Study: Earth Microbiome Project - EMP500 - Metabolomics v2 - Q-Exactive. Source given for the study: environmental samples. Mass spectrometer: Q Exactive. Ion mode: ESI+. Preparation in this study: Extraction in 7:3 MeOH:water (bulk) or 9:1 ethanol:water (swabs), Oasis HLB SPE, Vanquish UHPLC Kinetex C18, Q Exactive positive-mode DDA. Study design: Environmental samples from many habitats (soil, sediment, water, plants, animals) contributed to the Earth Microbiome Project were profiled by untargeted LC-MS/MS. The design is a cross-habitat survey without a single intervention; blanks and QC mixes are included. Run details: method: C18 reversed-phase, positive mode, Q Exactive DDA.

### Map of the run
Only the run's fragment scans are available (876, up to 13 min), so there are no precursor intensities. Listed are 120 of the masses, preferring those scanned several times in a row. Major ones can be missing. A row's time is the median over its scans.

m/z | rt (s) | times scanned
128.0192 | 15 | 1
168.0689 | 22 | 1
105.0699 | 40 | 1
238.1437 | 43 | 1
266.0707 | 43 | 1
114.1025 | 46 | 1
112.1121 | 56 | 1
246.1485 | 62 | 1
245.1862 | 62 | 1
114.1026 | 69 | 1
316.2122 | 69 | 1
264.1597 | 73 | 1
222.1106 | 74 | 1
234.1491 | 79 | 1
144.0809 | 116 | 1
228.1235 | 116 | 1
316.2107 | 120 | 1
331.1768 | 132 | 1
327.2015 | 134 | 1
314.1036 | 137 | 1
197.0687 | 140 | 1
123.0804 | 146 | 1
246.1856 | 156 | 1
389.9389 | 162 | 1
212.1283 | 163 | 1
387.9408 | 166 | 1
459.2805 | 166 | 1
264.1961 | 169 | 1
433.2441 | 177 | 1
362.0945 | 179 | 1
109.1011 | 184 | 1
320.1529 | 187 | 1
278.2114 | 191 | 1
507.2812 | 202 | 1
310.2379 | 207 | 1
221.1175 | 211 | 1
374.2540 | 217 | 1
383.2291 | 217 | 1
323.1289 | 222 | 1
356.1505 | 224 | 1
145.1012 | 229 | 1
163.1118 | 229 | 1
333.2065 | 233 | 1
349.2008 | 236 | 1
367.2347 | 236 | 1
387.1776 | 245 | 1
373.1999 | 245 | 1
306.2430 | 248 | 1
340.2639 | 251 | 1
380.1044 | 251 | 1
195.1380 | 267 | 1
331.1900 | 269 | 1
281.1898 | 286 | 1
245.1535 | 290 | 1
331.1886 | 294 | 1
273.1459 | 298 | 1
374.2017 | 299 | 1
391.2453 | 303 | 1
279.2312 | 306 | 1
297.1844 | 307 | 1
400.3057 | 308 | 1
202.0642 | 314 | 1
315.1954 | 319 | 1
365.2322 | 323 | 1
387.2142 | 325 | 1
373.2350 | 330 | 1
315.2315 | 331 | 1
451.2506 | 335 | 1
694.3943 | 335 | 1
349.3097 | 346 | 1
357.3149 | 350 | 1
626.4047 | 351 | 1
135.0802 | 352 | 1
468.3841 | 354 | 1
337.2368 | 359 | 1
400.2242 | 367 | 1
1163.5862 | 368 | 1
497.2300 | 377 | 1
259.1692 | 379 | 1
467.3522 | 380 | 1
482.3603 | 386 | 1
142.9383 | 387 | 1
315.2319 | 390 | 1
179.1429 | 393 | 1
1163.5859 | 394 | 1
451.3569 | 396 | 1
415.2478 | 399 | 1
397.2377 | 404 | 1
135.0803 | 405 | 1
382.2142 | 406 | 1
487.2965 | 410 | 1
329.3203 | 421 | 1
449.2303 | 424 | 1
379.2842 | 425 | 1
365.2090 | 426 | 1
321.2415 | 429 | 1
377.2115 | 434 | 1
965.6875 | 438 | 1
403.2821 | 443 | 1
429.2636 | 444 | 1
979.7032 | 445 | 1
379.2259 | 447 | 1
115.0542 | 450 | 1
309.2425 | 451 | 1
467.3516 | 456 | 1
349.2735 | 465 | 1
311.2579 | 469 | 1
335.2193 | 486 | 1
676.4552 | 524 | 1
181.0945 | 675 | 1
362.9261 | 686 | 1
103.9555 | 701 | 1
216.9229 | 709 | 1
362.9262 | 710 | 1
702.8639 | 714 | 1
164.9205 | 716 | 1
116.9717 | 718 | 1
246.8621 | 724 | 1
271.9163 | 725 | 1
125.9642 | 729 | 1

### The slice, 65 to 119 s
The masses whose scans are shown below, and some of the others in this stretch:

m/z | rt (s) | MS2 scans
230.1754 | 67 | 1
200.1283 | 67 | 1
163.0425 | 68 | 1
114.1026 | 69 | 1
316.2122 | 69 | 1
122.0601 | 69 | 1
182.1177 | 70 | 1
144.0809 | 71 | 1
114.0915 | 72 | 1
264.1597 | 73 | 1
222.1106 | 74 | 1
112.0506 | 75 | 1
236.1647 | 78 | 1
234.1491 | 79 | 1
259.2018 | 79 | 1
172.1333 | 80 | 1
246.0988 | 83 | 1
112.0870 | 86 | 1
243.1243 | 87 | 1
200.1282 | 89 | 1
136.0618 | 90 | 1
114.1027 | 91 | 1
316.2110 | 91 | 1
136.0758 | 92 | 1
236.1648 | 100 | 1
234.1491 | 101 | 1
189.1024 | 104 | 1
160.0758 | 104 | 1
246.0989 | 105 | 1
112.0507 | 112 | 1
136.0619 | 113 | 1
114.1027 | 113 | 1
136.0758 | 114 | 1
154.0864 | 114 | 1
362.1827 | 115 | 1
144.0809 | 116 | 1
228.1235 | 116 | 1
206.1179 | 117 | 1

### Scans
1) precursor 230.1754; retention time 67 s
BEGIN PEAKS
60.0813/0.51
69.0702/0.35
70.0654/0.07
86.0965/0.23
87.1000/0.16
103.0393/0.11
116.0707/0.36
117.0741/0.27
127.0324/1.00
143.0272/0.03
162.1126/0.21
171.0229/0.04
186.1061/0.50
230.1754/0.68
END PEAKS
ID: Ion formula probably C12H24NO3+.

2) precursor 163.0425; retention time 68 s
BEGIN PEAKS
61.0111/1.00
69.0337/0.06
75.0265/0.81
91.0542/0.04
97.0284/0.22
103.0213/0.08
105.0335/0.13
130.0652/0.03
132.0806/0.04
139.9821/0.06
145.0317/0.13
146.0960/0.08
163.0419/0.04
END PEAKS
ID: Tentatively 5-methylsulfanyl-3-oxopentanoic acid, CSCCC(=O)CC(=O)O (C6H10O3S, [M+H]+).
Peak assignments: 61.0111 = C2H5S+ | 69.0337 = C4H5O+ loss of C2H6O2S | 75.0265 = C3H7S+ loss of C3H4O3 | 97.0284 = C5H5O2+ | 103.0213 = C4H7OS+ loss of C2H4O2 | 145.0317 = C6H9O2S+ loss of H2O | 163.0419 = C6H11O3S+ precursor
Ranked candidates for C6H10O3S [M+H]+: 0.55 5-methylsulfanyl-3-oxopentanoic acid, CSCCC(=O)CC(=O)O | 0.13 1,2-dihydroxy-5-(methylthio)pent-1-en-3-one, CSCCC(=O)C(O)=CO | 0.32 other

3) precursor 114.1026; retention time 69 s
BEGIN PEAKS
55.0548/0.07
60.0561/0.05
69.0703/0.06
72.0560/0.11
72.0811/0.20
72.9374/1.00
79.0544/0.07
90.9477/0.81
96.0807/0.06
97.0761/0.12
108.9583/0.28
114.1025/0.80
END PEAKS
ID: Ion formula probably C5H12N3+.

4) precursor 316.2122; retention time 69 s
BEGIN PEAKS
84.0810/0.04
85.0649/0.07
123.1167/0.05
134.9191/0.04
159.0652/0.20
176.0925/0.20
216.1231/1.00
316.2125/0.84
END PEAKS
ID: Tentatively COC(=O)CCC(=O)OCCN1C(C)(C)CC(O)CC1(C)C (C16H29NO5, [M+H]+).
Peak assignments: 84.0810 = C5H10N+ | 85.0649 = C5H9O+ | 123.1167 = C9H15+ | 159.0652 = C7H11O4+ | 176.0925 = C7H14NO4+ | 216.1231 = C10H18NO4+ | 316.2125 = C16H30NO5+ precursor
Ranked candidates for C16H29NO5 [M+H]+: 0.65 COC(=O)CCC(=O)OCCN1C(C)(C)CC(O)CC1(C)C | 0.06 C=C(CC(=O)OC)OOCCN1C(C)(C)CC(O)CC1(C)C | 0.03 COC(=O)CCC(=O)OCCN1C(C)(C)CCC(O)C1(C)C | 0.26 other

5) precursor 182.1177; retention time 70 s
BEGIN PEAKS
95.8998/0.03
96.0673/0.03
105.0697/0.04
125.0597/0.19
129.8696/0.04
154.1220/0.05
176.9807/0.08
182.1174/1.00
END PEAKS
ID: Likely formula C10H15NO2 ([M+H]+, ion C10H16NO2+).
Peak assignments: 105.0697 = C8H9+ loss of C2H7NO2 | 125.0597 = C7H9O2+ loss of C3H7N | 154.1220 = C9H16NO+ loss of CO | 182.1174 = C10H16NO2+ precursor

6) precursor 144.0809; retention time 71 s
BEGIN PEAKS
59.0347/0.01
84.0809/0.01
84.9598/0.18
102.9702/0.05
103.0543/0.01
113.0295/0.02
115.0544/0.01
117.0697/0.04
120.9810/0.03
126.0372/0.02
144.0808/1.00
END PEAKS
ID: Ion formula probably C10H10N+.

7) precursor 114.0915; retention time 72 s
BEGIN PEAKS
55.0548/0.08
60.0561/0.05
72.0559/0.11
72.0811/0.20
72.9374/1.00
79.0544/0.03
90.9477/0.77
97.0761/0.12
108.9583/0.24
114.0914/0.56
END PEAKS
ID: Ion formula probably C6H12NO+. Some main peaks are unassigned, so the spectrum may be mixed.

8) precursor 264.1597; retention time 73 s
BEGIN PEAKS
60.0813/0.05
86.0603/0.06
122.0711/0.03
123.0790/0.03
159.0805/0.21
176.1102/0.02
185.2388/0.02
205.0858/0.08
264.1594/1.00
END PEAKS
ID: Composition C15H22NO3+; not identified further.
Peak assignments: 60.0813 = C3H10N+ | 86.0603 = C4H8NO+ | 159.0805 = C11H11O+ | 205.0858 = C12H13O3+ loss of C3H9N | 264.1594 = C15H22NO3+ precursor

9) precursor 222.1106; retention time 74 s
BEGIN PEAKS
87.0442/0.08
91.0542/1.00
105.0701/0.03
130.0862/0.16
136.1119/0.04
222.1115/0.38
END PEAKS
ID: Ion formula probably C12H16NO3+.
Peak assignments: 87.0442 = C4H7O2+ | 91.0542 = C7H7+ | 130.0862 = C6H12NO2+ loss of C6H4O | 136.1119 = C9H14N+ loss of C3H2O3 | 222.1115 = C12H16NO3+ precursor

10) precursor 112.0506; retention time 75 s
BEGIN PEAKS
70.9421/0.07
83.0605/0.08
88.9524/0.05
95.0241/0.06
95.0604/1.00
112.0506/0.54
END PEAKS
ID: Likely formula C4H5N3O ([M+H]+, ion C4H6N3O+). Some main peaks are unassigned, so the spectrum may be mixed.

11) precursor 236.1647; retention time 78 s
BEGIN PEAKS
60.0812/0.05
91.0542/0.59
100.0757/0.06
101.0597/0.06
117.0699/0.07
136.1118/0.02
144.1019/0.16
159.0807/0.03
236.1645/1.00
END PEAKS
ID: Composition C14H22NO2+; not identified further.
Peak assignments: 60.0812 = C3H10N+ | 91.0542 = C7H7+ | 100.0757 = C5H10NO+ | 101.0597 = C5H9O2+ | 117.0699 = C9H9+ | 136.1118 = C9H14N+ | 144.1019 = C7H14NO2+ loss of C7H8 | 159.0807 = C11H11O+ | 236.1645 = C14H22NO2+ precursor
Ranked candidates for C14H22NO2 [M]+: 0.17 C[N+](C)(CCCCC(=O)O)Cc1ccccc1 (in silico) | 0.83 other

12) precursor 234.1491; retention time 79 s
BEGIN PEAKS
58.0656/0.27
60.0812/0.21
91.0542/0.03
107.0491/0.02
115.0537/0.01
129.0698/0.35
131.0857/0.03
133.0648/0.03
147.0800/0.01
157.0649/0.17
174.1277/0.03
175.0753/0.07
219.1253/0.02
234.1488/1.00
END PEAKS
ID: Composition C14H20NO2+; not identified further.
Peak assignments: 58.0656 = C3H8N+ | 60.0812 = C3H10N+ | 91.0542 = C7H7+ | 107.0491 = C7H7O+ | 129.0698 = C10H9+ | 131.0857 = C10H11+ | 133.0648 = C9H9O+ | 157.0649 = C11H9O+ | 174.1277 = C12H16N+ loss of C2H4O2 | 175.0753 = C11H11O2+ loss of C3H9N | 234.1488 = C14H20NO2+ precursor

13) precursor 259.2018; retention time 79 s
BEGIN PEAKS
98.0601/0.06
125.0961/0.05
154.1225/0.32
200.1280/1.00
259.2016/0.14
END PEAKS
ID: Ion formula probably C13H27N2O3+.
Peak assignments: 98.0601 = C5H8NO+ | 125.0961 = C8H13O+ | 154.1225 = C9H16NO+ | 200.1280 = C10H18NO3+ loss of C3H9N | 259.2016 = C13H27N2O3+ precursor

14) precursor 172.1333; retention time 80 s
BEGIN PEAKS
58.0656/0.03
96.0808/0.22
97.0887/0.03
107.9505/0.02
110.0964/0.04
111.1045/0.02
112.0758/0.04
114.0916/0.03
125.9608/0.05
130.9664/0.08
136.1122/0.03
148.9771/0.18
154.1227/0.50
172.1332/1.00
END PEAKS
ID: Likely formula C9H17NO2 ([M+H]+, ion C9H18NO2+).
Peak assignments: 58.0656 = C3H8N+ | 96.0808 = C6H10N+ loss of C3H8O2 | 110.0964 = C7H12N+ loss of C2H6O2 | 112.0758 = C6H10NO+ loss of C3H8O | 114.0916 = C6H12NO+ loss of C3H6O | 136.1122 = C9H14N+ loss of 2 H2O | 154.1227 = C9H16NO+ loss of H2O | 172.1332 = C9H18NO2+ precursor

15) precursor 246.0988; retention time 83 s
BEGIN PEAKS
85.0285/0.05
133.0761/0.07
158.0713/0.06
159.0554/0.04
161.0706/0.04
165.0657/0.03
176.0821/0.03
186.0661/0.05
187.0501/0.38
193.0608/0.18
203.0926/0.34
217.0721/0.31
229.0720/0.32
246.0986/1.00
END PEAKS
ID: Tentatively N=C1NC(=O)C(=C2CCNC(=O)c3[nH]ccc32)N1 (C11H11N5O2, [M+H]+).
Peak assignments: 85.0285 = C4H5O2+ | 133.0761 = C8H9N2+ | 158.0713 = C9H8N3+ loss of C2H4N2O2 | 159.0554 = C9H7N2O+ loss of C2H5N3O | 161.0706 = C9H9N2O+ loss of C2H3N3O | 165.0657 = C8H9N2O2+ loss of C3H3N3 | 176.0821 = C9H10N3O+ loss of C2H2N2O | 186.0661 = C10H8N3O+ loss of CH4N2O | 187.0501 = C10H7N2O2+ loss of CH5N3 | 203.0926 = C10H11N4O+ loss of HNCO | 217.0721 = C10H9N4O2+ loss of CH3N | 229.0720 = C11H9N4O2+ loss of NH3 | 246.0986 = C11H12N5O2+ precursor
Ranked candidates for C11H11N5O2 [M+H]+: 0.59 N=C1NC(=O)C(=C2CCNC(=O)c3[nH]ccc32)N1 | 0.06 NC1=NC(=C2CNC(=O)c3[nH]ccc3C2)C(=O)N1 | 0.35 other

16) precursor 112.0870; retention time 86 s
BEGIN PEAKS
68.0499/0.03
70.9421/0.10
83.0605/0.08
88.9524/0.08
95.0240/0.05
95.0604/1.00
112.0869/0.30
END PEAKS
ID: Likely Histamine, NCCc1c[nH]cn1 (C5H9N3, [M+H]+). Likely class: Organonitrogen compounds.
Peak assignments: 83.0605 = C4H7N2+ loss of CH3N | 95.0604 = C5H7N2+ loss of NH3 | 112.0869 = C5H10N3+ precursor
Ranked candidates for C5H9N3 [M+H]+: 0.88 Histamine, NCCc1c[nH]cn1 | 0.12 other

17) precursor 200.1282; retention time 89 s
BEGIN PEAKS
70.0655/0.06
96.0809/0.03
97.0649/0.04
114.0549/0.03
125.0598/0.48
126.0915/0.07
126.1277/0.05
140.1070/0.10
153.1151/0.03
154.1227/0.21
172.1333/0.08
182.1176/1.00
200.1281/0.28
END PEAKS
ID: Composition C10H18NO3+; not identified further.
Peak assignments: 70.0655 = C4H8N+ | 125.0598 = C7H9O2+ loss of C3H9NO | 126.0915 = C7H12NO+ loss of C3H6O2 | 126.1277 = C8H16N+ loss of C2H2O3 | 140.1070 = C8H14NO+ loss of C2H4O2 | 154.1227 = C9H16NO+ loss of CH2O2 | 172.1333 = C9H18NO2+ loss of CO | 182.1176 = C10H16NO2+ loss of H2O | 200.1281 = C10H18NO3+ precursor

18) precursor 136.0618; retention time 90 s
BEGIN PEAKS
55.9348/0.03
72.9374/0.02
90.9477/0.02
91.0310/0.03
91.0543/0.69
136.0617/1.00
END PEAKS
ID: Composition C5H6N5+; not identified further.

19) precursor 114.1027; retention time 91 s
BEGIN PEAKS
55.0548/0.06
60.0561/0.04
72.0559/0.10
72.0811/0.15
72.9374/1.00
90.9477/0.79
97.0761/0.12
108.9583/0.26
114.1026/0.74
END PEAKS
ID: Ion formula probably C5H12N3+. Some main peaks are unassigned, so the spectrum may be mixed.

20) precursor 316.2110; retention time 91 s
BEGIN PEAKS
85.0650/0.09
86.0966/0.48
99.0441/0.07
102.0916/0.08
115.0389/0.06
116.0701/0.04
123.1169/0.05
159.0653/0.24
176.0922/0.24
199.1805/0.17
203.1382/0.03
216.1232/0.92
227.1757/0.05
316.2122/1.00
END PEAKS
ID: Tentatively COC(=O)CCC(=O)OCCN1C(C)(C)CC(O)CC1(C)C (C16H29NO5, [M+H]+).
Peak assignments: 85.0650 = C5H9O+ | 86.0966 = C5H12N+ | 99.0441 = C5H7O2+ | 102.0916 = C5H12NO+ | 115.0389 = C5H7O3+ | 116.0701 = C5H10NO2+ | 123.1169 = C9H15+ | 159.0653 = C7H11O4+ | 176.0922 = C7H14NO4+ | 216.1232 = C10H18NO4+ | 316.2122 = C16H30NO5+ precursor
Ranked candidates for C16H29NO5 [M+H]+: 0.57 COC(=O)CCC(=O)OCCN1C(C)(C)CC(O)CC1(C)C | 0.04 C=C(CC(=O)OC)OOCCN1C(C)(C)CC(O)CC1(C)C | 0.39 other

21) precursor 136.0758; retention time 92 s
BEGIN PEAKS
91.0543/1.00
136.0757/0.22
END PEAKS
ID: Composition C8H10NO+; not identified further.
Peak assignments: 91.0543 = C7H7+ loss of CH3NO | 136.0757 = C8H10NO+ precursor

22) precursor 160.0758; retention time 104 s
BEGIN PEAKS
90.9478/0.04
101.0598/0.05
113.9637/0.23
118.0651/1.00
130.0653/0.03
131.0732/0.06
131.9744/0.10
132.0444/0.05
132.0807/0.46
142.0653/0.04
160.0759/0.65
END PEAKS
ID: Likely formula C10H9NO ([M+H]+, ion C10H10NO+). Likely class: Indoles and derivatives.
Peak assignments: 118.0651 = C8H8N+ loss of C2H2O | 132.0444 = C8H6NO+ loss of C2H4 | 132.0807 = C9H10N+ loss of CO | 160.0759 = C10H10NO+ precursor
Ranked candidates for C10H9NO [M+H]+: 0.08 3-Acetylindole, CC(=O)c1c[nH]c2ccccc12 | 0.07 Indole-3-acetaldehyde, O=CCc1c[nH]c2ccccc12 | 0.85 other

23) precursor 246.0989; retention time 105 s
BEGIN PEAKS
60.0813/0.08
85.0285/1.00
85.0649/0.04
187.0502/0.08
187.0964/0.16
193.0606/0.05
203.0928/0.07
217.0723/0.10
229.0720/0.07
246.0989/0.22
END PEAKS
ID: Formula only (level 4): C11H11N5O2, [M+H]+.
Peak assignments: 85.0285 = C4H5O2+ | 187.0502 = C10H7N2O2+ loss of CH5N3 | 203.0928 = C10H11N4O+ loss of HNCO | 217.0723 = C10H9N4O2+ loss of CH3N | 229.0720 = C11H9N4O2+ loss of NH3 | 246.0989 = C11H12N5O2+ precursor

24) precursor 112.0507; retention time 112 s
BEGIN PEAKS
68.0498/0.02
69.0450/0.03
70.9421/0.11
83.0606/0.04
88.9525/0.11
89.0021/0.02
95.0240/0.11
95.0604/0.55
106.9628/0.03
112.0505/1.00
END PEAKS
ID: Likely formula C4H5N3O ([M+H]+, ion C4H6N3O+).

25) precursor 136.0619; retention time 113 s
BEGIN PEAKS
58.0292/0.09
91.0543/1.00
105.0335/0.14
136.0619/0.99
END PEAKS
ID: Composition C5H6N5+; not identified further.

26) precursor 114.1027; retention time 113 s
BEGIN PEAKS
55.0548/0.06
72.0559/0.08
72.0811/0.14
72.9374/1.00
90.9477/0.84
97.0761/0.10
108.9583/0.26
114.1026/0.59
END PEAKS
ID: Ion formula probably C5H12N3+. Some main peaks are unassigned, so the spectrum may be mixed.

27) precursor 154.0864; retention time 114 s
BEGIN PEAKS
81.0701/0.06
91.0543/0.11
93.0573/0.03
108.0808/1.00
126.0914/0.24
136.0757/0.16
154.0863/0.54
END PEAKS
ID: Composition C8H12NO2+; not identified further.
Peak assignments: 81.0701 = C6H9+ loss of C2H3NO2 | 91.0543 = C7H7+ loss of CH5NO2 | 108.0808 = C7H10N+ loss of CH2O2 | 126.0914 = C7H12NO+ loss of CO | 136.0757 = C8H10NO+ loss of H2O | 154.0863 = C8H12NO2+ precursor

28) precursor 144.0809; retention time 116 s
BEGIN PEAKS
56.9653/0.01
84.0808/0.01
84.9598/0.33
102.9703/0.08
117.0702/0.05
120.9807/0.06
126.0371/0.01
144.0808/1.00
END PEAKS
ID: Ion formula probably C10H10N+.

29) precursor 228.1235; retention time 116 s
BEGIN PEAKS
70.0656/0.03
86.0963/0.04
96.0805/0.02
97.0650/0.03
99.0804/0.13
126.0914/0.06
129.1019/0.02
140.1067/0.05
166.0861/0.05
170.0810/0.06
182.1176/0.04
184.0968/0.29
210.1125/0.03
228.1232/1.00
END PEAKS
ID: Composition C11H18NO4+; not identified further.
Peak assignments: 70.0656 = C4H8N+ | 86.0963 = C5H12N+ | 96.0805 = C6H10N+ | 97.0650 = C6H9O+ | 99.0804 = C6H11O+ | 126.0914 = C7H12NO+ | 140.1067 = C8H14NO+ loss of C3H4O3 | 166.0861 = C9H12NO2+ loss of C2H6O2 | 170.0810 = C8H12NO3+ loss of C3H6O | 182.1176 = C10H16NO2+ loss of CH2O2 | 184.0968 = C9H14NO3+ loss of C2H4O | 210.1125 = C11H16NO3+ loss of H2O | 228.1232 = C11H18NO4+ precursor

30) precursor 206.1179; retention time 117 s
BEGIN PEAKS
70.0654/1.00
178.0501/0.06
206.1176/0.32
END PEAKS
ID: Composition C12H16NO2+; not identified further.
Peak assignments: 70.0654 = C4H8N+ | 206.1176 = C12H16NO2+ precursor

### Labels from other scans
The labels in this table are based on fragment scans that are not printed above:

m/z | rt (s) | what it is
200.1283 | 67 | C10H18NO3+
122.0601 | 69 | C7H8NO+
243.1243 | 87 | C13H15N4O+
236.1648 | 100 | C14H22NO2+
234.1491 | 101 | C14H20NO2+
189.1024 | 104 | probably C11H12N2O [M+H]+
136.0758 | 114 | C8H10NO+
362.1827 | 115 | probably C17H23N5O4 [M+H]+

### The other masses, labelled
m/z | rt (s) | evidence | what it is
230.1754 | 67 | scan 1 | tentatively C12H24NO3+
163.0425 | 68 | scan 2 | tentatively 5-methylsulfanyl-3-oxopentanoic acid, C6H10O3S [M+H]+
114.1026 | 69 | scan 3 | tentatively C5H12N3+
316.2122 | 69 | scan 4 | tentatively COC(=O)CCC(=O)OCCN1C(C)(C)CC(O)CC1(C)C, C16H29NO5 [M+H]+, usually a lab contaminant
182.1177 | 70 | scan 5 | probably C10H15NO2 [M+H]+
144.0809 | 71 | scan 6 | tentatively C10H10N+
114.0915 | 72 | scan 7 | tentatively C6H12NO+ (the spectrum may be mixed)
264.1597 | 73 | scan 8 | C15H22NO3+
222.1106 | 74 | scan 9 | tentatively C12H16NO3+
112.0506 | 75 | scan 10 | probably C4H5N3O [M+H]+ (the spectrum may be mixed)
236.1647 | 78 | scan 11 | C14H22NO2+
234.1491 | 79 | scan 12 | C14H20NO2+
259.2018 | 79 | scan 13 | tentatively C13H27N2O3+
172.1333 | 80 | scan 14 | probably C9H17NO2 [M+H]+
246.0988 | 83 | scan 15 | tentatively N=C1NC(=O)C(=C2CCNC(=O)c3[nH]ccc32)N1, C11H11N5O2 [M+H]+
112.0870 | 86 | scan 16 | likely Histamine, C5H9N3 [M+H]+
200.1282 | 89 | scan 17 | C10H18NO3+
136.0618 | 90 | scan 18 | probably C5H6N5+
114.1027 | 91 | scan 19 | tentatively C5H12N3+ (the spectrum may be mixed)
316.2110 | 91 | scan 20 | tentatively COC(=O)CCC(=O)OCCN1C(C)(C)CC(O)CC1(C)C, C16H29NO5 [M+H]+, usually a lab contaminant
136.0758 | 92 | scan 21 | C8H10NO+
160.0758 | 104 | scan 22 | probably C10H9NO [M+H]+
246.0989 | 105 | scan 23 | probably C11H11N5O2 [M+H]+
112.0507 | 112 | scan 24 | probably C4H5N3O [M+H]+
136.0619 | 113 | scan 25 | probably C5H6N5+
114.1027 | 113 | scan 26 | tentatively C5H12N3+ (the spectrum may be mixed)
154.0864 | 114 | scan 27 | C8H12NO2+
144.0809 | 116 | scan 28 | tentatively C10H10N+
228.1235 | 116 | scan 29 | C11H18NO4+
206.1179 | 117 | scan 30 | C12H16NO2+